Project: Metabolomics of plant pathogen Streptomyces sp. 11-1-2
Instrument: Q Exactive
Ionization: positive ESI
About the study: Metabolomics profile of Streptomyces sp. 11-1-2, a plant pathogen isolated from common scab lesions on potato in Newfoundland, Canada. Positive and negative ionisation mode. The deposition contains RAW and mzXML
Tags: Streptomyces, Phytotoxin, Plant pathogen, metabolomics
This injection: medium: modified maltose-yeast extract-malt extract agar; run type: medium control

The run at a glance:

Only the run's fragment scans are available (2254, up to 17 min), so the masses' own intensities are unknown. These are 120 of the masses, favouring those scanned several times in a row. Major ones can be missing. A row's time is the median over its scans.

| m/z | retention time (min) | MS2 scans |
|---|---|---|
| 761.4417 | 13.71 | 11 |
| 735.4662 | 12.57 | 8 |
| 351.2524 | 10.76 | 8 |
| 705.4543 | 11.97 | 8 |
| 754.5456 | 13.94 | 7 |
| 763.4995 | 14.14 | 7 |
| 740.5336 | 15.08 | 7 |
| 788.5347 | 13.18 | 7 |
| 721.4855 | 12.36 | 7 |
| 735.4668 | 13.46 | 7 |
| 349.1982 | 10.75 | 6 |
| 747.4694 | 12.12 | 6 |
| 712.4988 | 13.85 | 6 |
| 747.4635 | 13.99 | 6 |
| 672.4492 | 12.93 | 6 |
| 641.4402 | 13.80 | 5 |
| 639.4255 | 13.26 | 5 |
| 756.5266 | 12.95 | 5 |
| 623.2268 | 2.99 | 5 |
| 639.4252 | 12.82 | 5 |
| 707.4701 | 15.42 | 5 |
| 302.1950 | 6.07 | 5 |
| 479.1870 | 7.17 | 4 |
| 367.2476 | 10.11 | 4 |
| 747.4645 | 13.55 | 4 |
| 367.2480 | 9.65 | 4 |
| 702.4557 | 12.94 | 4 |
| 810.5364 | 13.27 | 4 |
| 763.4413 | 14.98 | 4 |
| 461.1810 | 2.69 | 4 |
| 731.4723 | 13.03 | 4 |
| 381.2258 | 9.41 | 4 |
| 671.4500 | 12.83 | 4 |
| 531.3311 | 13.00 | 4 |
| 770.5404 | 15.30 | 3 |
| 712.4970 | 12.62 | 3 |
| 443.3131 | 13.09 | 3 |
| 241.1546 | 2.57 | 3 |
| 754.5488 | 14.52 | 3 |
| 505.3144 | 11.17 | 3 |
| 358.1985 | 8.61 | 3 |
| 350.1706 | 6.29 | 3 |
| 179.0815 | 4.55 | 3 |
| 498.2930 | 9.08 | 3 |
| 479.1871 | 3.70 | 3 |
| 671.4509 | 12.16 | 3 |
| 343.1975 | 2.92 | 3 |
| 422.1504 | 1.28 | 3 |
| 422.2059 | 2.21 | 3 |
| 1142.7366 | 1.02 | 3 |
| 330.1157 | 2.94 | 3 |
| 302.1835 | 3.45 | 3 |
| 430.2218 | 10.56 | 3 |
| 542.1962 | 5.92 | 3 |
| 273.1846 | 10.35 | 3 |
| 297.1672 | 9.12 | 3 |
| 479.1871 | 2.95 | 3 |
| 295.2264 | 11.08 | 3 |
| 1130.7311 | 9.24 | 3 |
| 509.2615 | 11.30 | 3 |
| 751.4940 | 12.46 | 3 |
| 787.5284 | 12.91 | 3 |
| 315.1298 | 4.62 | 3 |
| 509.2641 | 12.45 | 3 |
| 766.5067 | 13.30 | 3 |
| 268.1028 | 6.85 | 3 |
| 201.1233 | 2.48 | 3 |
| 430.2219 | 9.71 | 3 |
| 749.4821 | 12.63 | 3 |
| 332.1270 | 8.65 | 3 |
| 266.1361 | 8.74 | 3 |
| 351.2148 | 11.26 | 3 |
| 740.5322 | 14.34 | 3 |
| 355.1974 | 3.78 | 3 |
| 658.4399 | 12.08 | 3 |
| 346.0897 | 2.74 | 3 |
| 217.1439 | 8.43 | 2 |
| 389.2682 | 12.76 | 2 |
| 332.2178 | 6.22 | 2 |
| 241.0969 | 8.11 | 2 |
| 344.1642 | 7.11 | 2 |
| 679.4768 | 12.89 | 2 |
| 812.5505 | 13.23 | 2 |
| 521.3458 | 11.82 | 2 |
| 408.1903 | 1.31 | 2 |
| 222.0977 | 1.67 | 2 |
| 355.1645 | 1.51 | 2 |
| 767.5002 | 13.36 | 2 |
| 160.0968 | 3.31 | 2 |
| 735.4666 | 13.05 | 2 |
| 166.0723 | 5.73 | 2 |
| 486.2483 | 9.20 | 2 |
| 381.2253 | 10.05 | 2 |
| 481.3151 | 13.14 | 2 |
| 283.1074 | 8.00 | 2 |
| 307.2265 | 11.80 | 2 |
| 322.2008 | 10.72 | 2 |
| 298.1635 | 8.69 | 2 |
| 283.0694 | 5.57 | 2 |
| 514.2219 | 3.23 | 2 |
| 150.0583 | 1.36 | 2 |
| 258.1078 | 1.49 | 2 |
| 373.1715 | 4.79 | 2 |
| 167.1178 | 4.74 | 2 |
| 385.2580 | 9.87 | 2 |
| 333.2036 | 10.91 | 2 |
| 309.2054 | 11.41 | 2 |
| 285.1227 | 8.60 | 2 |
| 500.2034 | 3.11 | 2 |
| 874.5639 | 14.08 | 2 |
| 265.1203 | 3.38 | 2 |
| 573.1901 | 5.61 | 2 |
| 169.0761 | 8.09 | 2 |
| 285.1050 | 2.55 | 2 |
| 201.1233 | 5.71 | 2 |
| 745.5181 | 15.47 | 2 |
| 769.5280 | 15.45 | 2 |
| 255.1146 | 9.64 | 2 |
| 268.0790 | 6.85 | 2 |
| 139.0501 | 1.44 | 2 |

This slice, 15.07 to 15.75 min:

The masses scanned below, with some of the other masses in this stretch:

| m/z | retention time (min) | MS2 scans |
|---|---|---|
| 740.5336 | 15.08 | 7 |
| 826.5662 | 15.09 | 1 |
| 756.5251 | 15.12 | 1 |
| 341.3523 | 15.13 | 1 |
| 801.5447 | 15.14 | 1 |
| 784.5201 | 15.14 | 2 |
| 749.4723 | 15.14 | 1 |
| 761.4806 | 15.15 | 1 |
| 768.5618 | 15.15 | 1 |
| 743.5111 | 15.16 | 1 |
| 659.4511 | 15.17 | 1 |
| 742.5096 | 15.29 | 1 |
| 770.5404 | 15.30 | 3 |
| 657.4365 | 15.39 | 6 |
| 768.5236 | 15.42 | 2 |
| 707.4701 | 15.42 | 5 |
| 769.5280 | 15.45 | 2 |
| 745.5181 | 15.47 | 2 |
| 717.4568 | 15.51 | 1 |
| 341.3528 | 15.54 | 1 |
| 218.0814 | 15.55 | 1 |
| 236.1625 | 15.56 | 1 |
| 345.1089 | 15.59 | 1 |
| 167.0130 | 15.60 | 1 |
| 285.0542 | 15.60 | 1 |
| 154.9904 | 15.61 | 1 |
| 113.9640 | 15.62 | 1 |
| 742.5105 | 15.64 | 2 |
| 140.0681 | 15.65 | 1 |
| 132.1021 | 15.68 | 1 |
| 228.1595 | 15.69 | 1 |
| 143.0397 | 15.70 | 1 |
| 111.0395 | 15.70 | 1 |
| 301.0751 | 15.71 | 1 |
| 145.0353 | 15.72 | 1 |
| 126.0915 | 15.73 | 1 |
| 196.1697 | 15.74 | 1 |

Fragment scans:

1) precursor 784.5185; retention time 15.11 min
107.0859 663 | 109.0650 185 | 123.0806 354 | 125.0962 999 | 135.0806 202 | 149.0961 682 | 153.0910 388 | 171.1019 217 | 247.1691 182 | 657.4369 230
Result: [M+NH4]+ of C42H70O12; a weak lead is COC1CC(CC2CCC(C)C(C(C)C(=O)O)O2)OC2(OC(C)(C3CCC(C)(C4OC(C5OC(O)(COC(C)=O)C(C)CC5C)CC4C)O3)CC2C)C1C or something close to it.
Chance of each structure for C42H70O12 [M+NH4]+: COC1CC(CC2CCC(C)C(C(C)C(=O)O)O2)OC2(OC(C)(C3CCC(C)(C4OC(C5OC(O)(COC(C)=O)C(C)CC5C)CC4C)O3)CC2C)C1C 34%; something else 66%
Peak formulas, by exact mass: m/z 657.4369 C39H61O8+; m/z 247.1691 C16H23O2+; m/z 171.1019 C9H15O3+; m/z 153.0910 C9H13O2+; m/z 149.0961 C10H13O+; m/z 135.0806 C9H11O+; m/z 125.0962 C8H13O+; m/z 123.0806 C8H11O+; m/z 109.0650 C7H9O+; m/z 107.0859 C8H11+

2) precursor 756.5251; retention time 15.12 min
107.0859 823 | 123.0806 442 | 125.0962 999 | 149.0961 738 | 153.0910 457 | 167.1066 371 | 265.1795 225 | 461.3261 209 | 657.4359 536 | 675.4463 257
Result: [M+NH4]+ of C41H70O11; a weak lead is COCC1(O)OC(C2CC(C)C(C3(C)CCC(C4(C)CC(C)C5(OC(CC6CCC(C)C(C(C)C(=O)O)O6)CC(OC)C5C)O4)O3)O2)C(C)CC1C or something close to it.
Peak formulas, by exact mass: m/z 675.4463 C39H63O9+; m/z 657.4359 C39H61O8+; m/z 461.3261 C28H45O5+; m/z 265.1795 C16H25O3+; m/z 167.1066 C10H15O2+; m/z 153.0910 C9H13O2+; m/z 149.0961 C10H13O+; m/z 125.0962 C8H13O+; m/z 123.0806 C8H11O+; m/z 107.0859 C8H11+

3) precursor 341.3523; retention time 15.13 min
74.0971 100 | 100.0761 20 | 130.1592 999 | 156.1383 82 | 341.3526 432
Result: C21H45N2O+; most likely C21H44N2O as [M+H]+. No structure assigned. Class: Organic carbonic acids and derivatives.
Chance of each structure for C21H44N2O [M+H]+: 1,1-dibutyl-3-dodecylurea, CCCCCCCCCCCCNC(=O)N(CCCC)CCCC 48%; something else 52%
Peak formulas, by exact mass: m/z 341.3526 C21H45N2O+ (precursor); m/z 156.1383 C9H18NO+; m/z 130.1592 C8H20N+; m/z 74.0971 C4H12N+

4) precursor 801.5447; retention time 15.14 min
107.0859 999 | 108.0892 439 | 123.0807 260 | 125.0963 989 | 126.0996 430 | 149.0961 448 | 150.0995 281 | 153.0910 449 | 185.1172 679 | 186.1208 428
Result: Ion formula probably C42H77N2O12+. Another ion of the same compound would help confirm this.
Peak formulas, by exact mass: m/z 185.1172 C10H17O3+; m/z 153.0910 C9H13O2+; m/z 149.0961 C10H13O+; m/z 125.0963 C8H13O+; m/z 123.0807 C8H11O+; m/z 107.0859 C8H11+

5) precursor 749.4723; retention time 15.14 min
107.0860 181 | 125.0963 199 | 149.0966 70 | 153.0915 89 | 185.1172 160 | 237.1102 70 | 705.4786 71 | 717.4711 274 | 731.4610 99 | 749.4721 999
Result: By mass alone: 153.0915 C9H13O2+, 149.0966 C10H13O+, 125.0963 C8H13O+, 107.0860 C8H11+.

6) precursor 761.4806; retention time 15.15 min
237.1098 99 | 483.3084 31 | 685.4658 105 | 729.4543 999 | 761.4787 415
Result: Appears at about the same time as scan 2, and the two masses fit one molecule, C41H70O11, as [M+NH4]+ there and [M+Na]+ here. Without that clue: [M+Na]+ of C41H70O11; a weak lead is COC1CC(CC2CCC(C)C(C(C)C(=O)O)O2)OC2(OC(C)(C3CCC(C)(C4OC(C5OC(CO)(OC)C(C)CC5C)CC4C)O3)CC2C)C1C or something close to it.
Chance of each structure for C41H70O11 [M+Na]+: COC1CC(CC2CCC(C)C(C(C)C(=O)O)O2)OC2(OC(C)(C3CCC(C)(C4OC(C5OC(CO)(OC)C(C)CC5C)CC4C)O3)CC2C)C1C 9%; COC1CC(CC2CCC(C)C(C(C)C(=O)O)O2)OC2(OC(C)(C3CCC(C)(C4OC(C5OC(OC)(OC)C(C)CC5C)CC4C)O3)CC2C)C1C (in silico) 4%; something else 87%
Peak formulas, by exact mass: m/z 761.4787 C41H70NaO11+ (precursor); m/z 729.4543 C40H66NaO10+ loss of CH4O; m/z 685.4658 C39H66NaO8+ loss of C2H4O3; m/z 237.1098 C11H18NaO4+

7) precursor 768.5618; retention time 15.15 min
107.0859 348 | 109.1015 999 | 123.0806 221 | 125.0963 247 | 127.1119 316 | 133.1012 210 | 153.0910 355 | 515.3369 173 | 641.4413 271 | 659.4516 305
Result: By mass alone: 133.1012 C10H13+, 127.1119 C8H15O+, 125.0963 C8H13O+, 123.0806 C8H11O+, 109.1015 C8H13+, 107.0859 C8H11+.

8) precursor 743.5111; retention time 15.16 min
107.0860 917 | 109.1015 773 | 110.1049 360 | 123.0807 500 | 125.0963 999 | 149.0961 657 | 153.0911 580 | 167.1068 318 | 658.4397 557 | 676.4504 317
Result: By mass alone: 149.0961 C10H13O+, 125.0963 C8H13O+, 123.0807 C8H11O+, 109.1015 C8H13+, 107.0860 C8H11+.

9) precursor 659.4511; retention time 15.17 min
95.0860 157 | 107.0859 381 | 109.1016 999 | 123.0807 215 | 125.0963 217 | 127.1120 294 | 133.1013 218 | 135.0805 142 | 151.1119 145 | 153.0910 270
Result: Ion formula probably C39H63O8+.
Peak formulas, by exact mass: m/z 153.0910 C9H13O2+; m/z 151.1119 C10H15O+; m/z 135.0805 C9H11O+; m/z 133.1013 C10H13+; m/z 127.1120 C8H15O+; m/z 125.0963 C8H13O+; m/z 123.0807 C8H11O+; m/z 109.1016 C8H13+; m/z 107.0859 C8H11+; m/z 95.0860 C7H11+

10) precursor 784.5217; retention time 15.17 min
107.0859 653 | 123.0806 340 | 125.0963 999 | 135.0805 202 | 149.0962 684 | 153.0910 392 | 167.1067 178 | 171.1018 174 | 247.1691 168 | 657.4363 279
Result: [M+NH4]+ of C42H70O12; a weak lead is COC1CC(CC2CCC(C)C(C(C)C(=O)O)O2)OC2(OC(C)(C3CCC(C)(C4OC(C5OC(O)(COC(C)=O)C(C)CC5C)CC4C)O3)CC2C)C1C or something close to it.
Chance of each structure for C42H70O12 [M+NH4]+: COC1CC(CC2CCC(C)C(C(C)C(=O)O)O2)OC2(OC(C)(C3CCC(C)(C4OC(C5OC(O)(COC(C)=O)C(C)CC5C)CC4C)O3)CC2C)C1C 34%; something else 66%
Peak formulas, by exact mass: m/z 657.4363 C39H61O8+; m/z 247.1691 C16H23O2+; m/z 171.1018 C9H15O3+; m/z 167.1067 C10H15O2+; m/z 153.0910 C9H13O2+; m/z 149.0962 C10H13O+; m/z 135.0805 C9H11O+; m/z 125.0963 C8H13O+; m/z 123.0806 C8H11O+; m/z 107.0859 C8H11+

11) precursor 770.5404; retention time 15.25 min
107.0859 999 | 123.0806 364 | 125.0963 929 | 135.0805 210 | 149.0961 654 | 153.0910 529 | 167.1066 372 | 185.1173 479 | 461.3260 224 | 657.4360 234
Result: C42H76NO11+; most likely C42H72O11 as [M+NH4]+. No structure assigned.
Peak formulas, by exact mass: m/z 657.4360 C39H61O8+; m/z 461.3260 C28H45O5+; m/z 185.1173 C10H17O3+; m/z 167.1066 C10H15O2+; m/z 153.0910 C9H13O2+; m/z 149.0961 C10H13O+; m/z 135.0805 C9H11O+; m/z 125.0963 C8H13O+; m/z 123.0806 C8H11O+; m/z 107.0859 C8H11+

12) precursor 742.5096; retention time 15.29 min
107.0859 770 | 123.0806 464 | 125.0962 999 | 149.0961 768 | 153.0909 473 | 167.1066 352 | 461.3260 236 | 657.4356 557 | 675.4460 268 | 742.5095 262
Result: [M+NH4]+ of C40H68O11; best candidate, uncertain: Nigericin, COC1CC(CC2CCC(C)C(C(C)C(=O)O)O2)OC2(OC(C)(C3CCC(C)(C4OC(C5OC(O)(CO)C(C)CC5C)CC4C)O3)CC2C)C1C.
Chance of each structure for C40H68O11 [M+NH4]+: Nigericin, COC1CC(CC2CCC(C)C(C(C)C(=O)O)O2)OC2(OC(C)(C3CCC(C)(C4OC(C5OC(O)(CO)C(C)CC5C)CC4C)O3)CC2C)C1C 53%; Abierixin, COC1CC(CC(O)CCC(C)C=C(C)C(=O)O)OC2(OC(C)(C3CCC(C)(C4OC(C5OC(O)(CO)C(C)CC5C)CC4C)O3)CC2C)C1C 12%; CC1CC(C)C(O)(CO)OC1C1CC(C)C(C2(C)CCC(C3(C)CC(C)C4(OC(CC5CCC(C)C(C(C)C(=O)O)O5)CC(CO)C4C)O3)O2)O1 4%; something else 31%
Peak formulas, by exact mass: m/z 742.5095 C40H72NO11+ (precursor); m/z 675.4460 C39H63O9+; m/z 657.4356 C39H61O8+; m/z 461.3260 C28H45O5+; m/z 167.1066 C10H15O2+; m/z 153.0909 C9H13O2+; m/z 149.0961 C10H13O+; m/z 125.0962 C8H13O+; m/z 123.0806 C8H11O+; m/z 107.0859 C8H11+

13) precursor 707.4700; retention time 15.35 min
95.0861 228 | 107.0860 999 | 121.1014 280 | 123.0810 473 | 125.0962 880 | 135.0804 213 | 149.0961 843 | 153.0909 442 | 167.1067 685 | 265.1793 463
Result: The ion is C40H67O10+.
Peak formulas, by exact mass: m/z 265.1793 C16H25O3+; m/z 167.1067 C10H15O2+; m/z 153.0909 C9H13O2+; m/z 149.0961 C10H13O+; m/z 135.0804 C9H11O+; m/z 125.0962 C8H13O+; m/z 123.0810 C8H11O+; m/z 121.1014 C9H13+; m/z 107.0860 C8H11+; m/z 95.0861 C7H11+

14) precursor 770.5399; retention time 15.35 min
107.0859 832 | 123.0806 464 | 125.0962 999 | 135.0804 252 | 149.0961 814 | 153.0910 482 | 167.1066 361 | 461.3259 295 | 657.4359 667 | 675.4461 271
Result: C42H76NO11+; most likely C42H72O11 as [M+NH4]+. No structure assigned.
Peak formulas, by exact mass: m/z 675.4461 C39H63O9+; m/z 657.4359 C39H61O8+; m/z 461.3259 C28H45O5+; m/z 167.1066 C10H15O2+; m/z 153.0910 C9H13O2+; m/z 149.0961 C10H13O+; m/z 135.0804 C9H11O+; m/z 125.0962 C8H13O+; m/z 123.0806 C8H11O+; m/z 107.0859 C8H11+

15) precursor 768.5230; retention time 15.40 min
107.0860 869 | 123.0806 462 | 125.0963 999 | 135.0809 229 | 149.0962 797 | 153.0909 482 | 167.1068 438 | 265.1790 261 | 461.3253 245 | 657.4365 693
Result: By mass alone: 167.1068 C10H15O2+, 149.0962 C10H13O+, 135.0809 C9H11O+, 125.0963 C8H13O+, 123.0806 C8H11O+, 107.0860 C8H11+.

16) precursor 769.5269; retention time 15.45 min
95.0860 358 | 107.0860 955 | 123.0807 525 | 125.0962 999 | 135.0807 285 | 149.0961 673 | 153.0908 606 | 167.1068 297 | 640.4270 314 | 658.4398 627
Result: By mass alone: 167.1068 C10H15O2+, 149.0961 C10H13O+, 135.0807 C9H11O+, 125.0962 C8H13O+, 123.0807 C8H11O+, 107.0860 C8H11+, 95.0860 C7H11+.

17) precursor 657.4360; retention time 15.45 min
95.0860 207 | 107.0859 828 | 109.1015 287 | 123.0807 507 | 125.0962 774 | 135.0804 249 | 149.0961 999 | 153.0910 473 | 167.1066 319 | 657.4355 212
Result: Ion formula probably C39H61O8+.
Peak formulas, by exact mass: m/z 657.4355 C39H61O8+ (precursor); m/z 167.1066 C10H15O2+; m/z 153.0910 C9H13O2+; m/z 149.0961 C10H13O+; m/z 135.0804 C9H11O+; m/z 125.0962 C8H13O+; m/z 123.0807 C8H11O+; m/z 109.1015 C8H13+; m/z 107.0859 C8H11+; m/z 95.0860 C7H11+

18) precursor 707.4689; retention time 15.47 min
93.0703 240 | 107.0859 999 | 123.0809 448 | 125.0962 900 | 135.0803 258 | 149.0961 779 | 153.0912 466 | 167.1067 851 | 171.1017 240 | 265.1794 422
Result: By mass alone: 171.1017 C9H15O3+, 153.0912 C9H13O2+, 149.0961 C10H13O+, 135.0803 C9H11O+, 125.0962 C8H13O+, 123.0809 C8H11O+, 107.0859 C8H11+, 93.0703 C7H9+. Candidate ion formulas, none certain: C35H67N2O12+, score 0.44.

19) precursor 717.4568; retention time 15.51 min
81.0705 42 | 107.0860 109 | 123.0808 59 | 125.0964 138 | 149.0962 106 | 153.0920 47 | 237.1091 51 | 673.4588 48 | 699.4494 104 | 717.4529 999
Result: Candidate ion formulas, none certain: C33H71N2O10P2+, score 0.68. The first would be C33H70N2O10P2 as [M+H]+. Under C33H71N2O10P2+: fragment formulas: 699.4494 C33H69N2O9P2+, 237.1091 C8H17N2O6+, 153.0920 C9H13O2+, 149.0962 C10H13O+, 125.0964 C8H13O+, 123.0808 C8H11O+, 107.0860 C8H11+, 81.0705 C6H9+.

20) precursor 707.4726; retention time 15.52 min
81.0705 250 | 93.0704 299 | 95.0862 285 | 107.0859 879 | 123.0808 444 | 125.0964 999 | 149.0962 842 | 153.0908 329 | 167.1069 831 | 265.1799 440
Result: The ion is C40H67O10+.
Peak formulas, by exact mass: m/z 265.1799 C16H25O3+; m/z 167.1069 C10H15O2+; m/z 153.0908 C9H13O2+; m/z 149.0962 C10H13O+; m/z 125.0964 C8H13O+; m/z 123.0808 C8H11O+; m/z 107.0859 C8H11+; m/z 95.0862 C7H11+; m/z 93.0704 C7H9+; m/z 81.0705 C6H9+

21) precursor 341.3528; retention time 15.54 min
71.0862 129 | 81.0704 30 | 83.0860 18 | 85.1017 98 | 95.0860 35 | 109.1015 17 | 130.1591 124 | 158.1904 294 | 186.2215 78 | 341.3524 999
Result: C21H45N2O+; most likely C21H44N2O as [M+H]+. No structure assigned.
Peak formulas, by exact mass: m/z 341.3524 C21H45N2O+ (precursor); m/z 186.2215 C12H28N+; m/z 158.1904 C10H24N+; m/z 130.1591 C8H20N+; m/z 109.1015 C8H13+; m/z 95.0860 C7H11+; m/z 85.1017 C6H13+; m/z 83.0860 C6H11+; m/z 81.0704 C6H9+; m/z 71.0862 C5H11+

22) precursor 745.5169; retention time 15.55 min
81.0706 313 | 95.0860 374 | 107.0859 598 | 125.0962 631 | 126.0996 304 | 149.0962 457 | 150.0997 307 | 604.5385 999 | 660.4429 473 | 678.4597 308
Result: By mass alone: 149.0962 C10H13O+, 125.0962 C8H13O+, 107.0859 C8H11+, 95.0860 C7H11+.

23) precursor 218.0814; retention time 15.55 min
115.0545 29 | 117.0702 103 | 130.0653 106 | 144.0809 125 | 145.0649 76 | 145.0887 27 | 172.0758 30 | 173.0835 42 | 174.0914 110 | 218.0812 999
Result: The ion is C12H12NO3+.
Peak formulas, by exact mass: m/z 218.0812 C12H12NO3+ (precursor); m/z 174.0914 C11H12NO+ loss of CO2; m/z 173.0835 C11H11NO+•; m/z 172.0758 C11H10NO+ loss of CH2O2; m/z 145.0887 C10H11N+•; m/z 145.0649 C10H9O+ loss of C2H3NO2; m/z 144.0809 C10H10N+ loss of C2H2O3; m/z 130.0653 C9H8N+ loss of C3H4O3; m/z 117.0702 C9H9+; m/z 115.0545 C9H7+

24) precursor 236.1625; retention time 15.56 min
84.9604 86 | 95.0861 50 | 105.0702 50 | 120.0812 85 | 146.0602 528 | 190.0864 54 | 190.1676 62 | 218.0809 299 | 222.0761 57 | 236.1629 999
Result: By mass alone: 95.0861 C7H11+.

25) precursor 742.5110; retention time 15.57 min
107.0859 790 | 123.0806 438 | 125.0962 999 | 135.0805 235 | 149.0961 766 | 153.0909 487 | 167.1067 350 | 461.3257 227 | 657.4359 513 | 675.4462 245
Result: [M+NH4]+ of C40H68O11; best candidate, uncertain: Nigericin, COC1CC(CC2CCC(C)C(C(C)C(=O)O)O2)OC2(OC(C)(C3CCC(C)(C4OC(C5OC(O)(CO)C(C)CC5C)CC4C)O3)CC2C)C1C.
Chance of each structure for C40H68O11 [M+NH4]+: Nigericin, COC1CC(CC2CCC(C)C(C(C)C(=O)O)O2)OC2(OC(C)(C3CCC(C)(C4OC(C5OC(O)(CO)C(C)CC5C)CC4C)O3)CC2C)C1C 53%; Abierixin, COC1CC(CC(O)CCC(C)C=C(C)C(=O)O)OC2(OC(C)(C3CCC(C)(C4OC(C5OC(O)(CO)C(C)CC5C)CC4C)O3)CC2C)C1C 12%; CC1CC(C)C(O)(CO)OC1C1CC(C)C(C2(C)CCC(C3(C)CC(C)C4(OC(CC5CCC(C)C(C(C)C(=O)O)O5)CC(CO)C4C)O3)O2)O1 4%; something else 31%
Peak formulas, by exact mass: m/z 675.4462 C39H63O9+; m/z 657.4359 C39H61O8+; m/z 461.3257 C28H45O5+; m/z 167.1067 C10H15O2+; m/z 153.0909 C9H13O2+; m/z 149.0961 C10H13O+; m/z 135.0805 C9H11O+; m/z 125.0962 C8H13O+; m/z 123.0806 C8H11O+; m/z 107.0859 C8H11+

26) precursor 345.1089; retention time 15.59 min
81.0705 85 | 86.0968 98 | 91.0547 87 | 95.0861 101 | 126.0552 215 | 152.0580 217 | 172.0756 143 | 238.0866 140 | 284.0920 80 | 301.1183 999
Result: By mass alone: 172.0756 C11H10NO+, 126.0552 C6H8NO2+, 95.0861 C7H11+, 91.0547 C7H7+, 86.0968 C5H12N+. Candidate ion formulas, none certain: C17H17N2O6+, score 0.12.

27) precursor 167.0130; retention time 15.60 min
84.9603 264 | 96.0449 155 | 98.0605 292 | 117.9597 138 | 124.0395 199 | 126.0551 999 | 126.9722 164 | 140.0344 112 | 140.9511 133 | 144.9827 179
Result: Not annotated.

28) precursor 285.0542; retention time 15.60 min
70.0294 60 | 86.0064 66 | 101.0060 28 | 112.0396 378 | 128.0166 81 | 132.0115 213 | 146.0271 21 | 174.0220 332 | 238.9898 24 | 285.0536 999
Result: By mass alone: 112.0396 C5H6NO2+. Candidate ion formulas, none certain: C11H13N2O5S+, score 0.45.

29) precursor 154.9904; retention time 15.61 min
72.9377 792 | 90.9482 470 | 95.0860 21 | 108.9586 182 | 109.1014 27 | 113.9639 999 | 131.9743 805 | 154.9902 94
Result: Reads as inorganic or metal-containing ion.

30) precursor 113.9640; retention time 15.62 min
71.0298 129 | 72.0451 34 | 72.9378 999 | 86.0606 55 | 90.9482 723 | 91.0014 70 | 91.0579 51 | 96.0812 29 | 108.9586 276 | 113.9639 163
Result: Reads as iron adduct ion (FeC2H4NO+).

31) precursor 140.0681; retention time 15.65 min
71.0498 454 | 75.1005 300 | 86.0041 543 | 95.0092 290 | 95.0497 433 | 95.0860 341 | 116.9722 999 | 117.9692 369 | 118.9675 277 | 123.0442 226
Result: No confident match or formula.

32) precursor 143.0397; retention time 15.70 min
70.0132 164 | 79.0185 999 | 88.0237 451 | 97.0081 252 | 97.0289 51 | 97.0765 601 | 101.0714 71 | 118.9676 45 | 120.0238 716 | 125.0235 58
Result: Not annotated.

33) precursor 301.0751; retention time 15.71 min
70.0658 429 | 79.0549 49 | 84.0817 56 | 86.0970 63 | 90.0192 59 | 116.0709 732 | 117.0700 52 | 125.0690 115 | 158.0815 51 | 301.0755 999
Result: By mass alone: 117.0700 C9H9+, 86.0970 C5H12N+.

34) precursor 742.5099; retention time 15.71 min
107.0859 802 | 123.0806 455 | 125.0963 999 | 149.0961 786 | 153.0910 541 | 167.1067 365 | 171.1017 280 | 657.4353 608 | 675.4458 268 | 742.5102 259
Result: [M+NH4]+ of C40H68O11; best candidate, uncertain: Nigericin, COC1CC(CC2CCC(C)C(C(C)C(=O)O)O2)OC2(OC(C)(C3CCC(C)(C4OC(C5OC(O)(CO)C(C)CC5C)CC4C)O3)CC2C)C1C.
Chance of each structure for C40H68O11 [M+NH4]+: Nigericin, COC1CC(CC2CCC(C)C(C(C)C(=O)O)O2)OC2(OC(C)(C3CCC(C)(C4OC(C5OC(O)(CO)C(C)CC5C)CC4C)O3)CC2C)C1C 53%; Abierixin, COC1CC(CC(O)CCC(C)C=C(C)C(=O)O)OC2(OC(C)(C3CCC(C)(C4OC(C5OC(O)(CO)C(C)CC5C)CC4C)O3)CC2C)C1C 12%; CC1CC(C)C(O)(CO)OC1C1CC(C)C(C2(C)CCC(C3(C)CC(C)C4(OC(CC5CCC(C)C(C(C)C(=O)O)O5)CC(CO)C4C)O3)O2)O1 4%; something else 31%
Peak formulas, by exact mass: m/z 742.5102 C40H72NO11+ (precursor); m/z 675.4458 C39H63O9+; m/z 657.4353 C39H61O8+; m/z 171.1017 C9H15O3+; m/z 167.1067 C10H15O2+; m/z 153.0910 C9H13O2+; m/z 149.0961 C10H13O+; m/z 125.0963 C8H13O+; m/z 123.0806 C8H11O+; m/z 107.0859 C8H11+

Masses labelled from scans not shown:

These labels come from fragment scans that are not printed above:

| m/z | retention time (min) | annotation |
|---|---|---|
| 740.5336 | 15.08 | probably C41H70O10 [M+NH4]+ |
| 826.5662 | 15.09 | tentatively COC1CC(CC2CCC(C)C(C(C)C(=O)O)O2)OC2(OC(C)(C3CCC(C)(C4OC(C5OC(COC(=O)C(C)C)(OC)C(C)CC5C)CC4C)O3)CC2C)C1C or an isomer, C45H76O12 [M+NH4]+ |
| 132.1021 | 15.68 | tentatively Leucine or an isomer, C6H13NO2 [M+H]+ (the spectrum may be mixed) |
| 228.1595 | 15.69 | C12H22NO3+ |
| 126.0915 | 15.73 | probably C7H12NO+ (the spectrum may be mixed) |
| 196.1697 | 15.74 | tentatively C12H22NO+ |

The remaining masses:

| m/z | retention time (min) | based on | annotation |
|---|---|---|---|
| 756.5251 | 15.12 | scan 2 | tentatively COCC1(O)OC(C2CC(C)C(C3(C)CCC(C4(C)CC(C)C5(OC(CC6CCC(C)C(C(C)C(=O)O)O6)CC(OC)C5C)O4)O3)O2)C(C)CC1C or an isomer, C41H70O11 [M+NH4]+ |
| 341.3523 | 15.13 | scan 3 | probably C21H44N2O [M+H]+ |
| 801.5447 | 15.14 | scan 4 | tentatively C42H77N2O12+ |
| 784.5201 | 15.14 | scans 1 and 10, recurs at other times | tentatively COC1CC(CC2CCC(C)C(C(C)C(=O)O)O2)OC2(OC(C)(C3CCC(C)(C4OC(C5OC(O)(COC(C)=O)C(C)CC5C)CC4C)O3)CC2C)C1C or an isomer, C42H70O12 [M+NH4]+ (perhaps background, or a peak's tail) |
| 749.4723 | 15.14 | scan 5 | no label |
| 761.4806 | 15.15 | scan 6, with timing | tentatively COC1CC(CC2CCC(C)C(C(C)C(=O)O)O2)OC2(OC(C)(C3CCC(C)(C4OC(C5OC(CO)(OC)C(C)CC5C)CC4C)O3)CC2C)C1C or an isomer, C41H70O11 [M+Na]+, though it may just be [M+Na]+ of the molecule that gives 756.5251 (C41H70O11) |
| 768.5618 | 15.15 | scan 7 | no label |
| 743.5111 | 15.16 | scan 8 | no label |
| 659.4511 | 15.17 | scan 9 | tentatively C39H63O8+ |
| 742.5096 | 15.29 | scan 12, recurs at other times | tentatively Nigericin, C40H68O11 [M+NH4]+ (perhaps background, or a peak's tail) |
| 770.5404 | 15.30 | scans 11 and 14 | probably C42H72O11 [M+NH4]+ |
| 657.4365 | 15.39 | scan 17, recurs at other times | tentatively C39H61O8+ (perhaps background, or a peak's tail) |
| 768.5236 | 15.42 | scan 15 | no label |
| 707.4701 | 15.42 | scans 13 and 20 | C40H67O10+ |
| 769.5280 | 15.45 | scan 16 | no label |
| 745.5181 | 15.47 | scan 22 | no label |
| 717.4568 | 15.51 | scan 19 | no label |
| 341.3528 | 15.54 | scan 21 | probably C21H44N2O [M+H]+ |
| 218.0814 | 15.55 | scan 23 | C12H12NO3+ |
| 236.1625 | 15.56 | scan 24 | no label |
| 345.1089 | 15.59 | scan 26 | no label |
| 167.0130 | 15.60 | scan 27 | no label |
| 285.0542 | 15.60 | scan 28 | no label |
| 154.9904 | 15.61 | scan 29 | probably an inorganic or metal-containing ion |
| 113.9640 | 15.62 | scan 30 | probably an iron adduct ion |
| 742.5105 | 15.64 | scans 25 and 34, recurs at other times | tentatively Nigericin, C40H68O11 [M+NH4]+ (perhaps background, or a peak's tail) |
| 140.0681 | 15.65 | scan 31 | no label |
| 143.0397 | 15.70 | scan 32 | no label |
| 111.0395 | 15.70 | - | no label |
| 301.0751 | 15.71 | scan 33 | no label |
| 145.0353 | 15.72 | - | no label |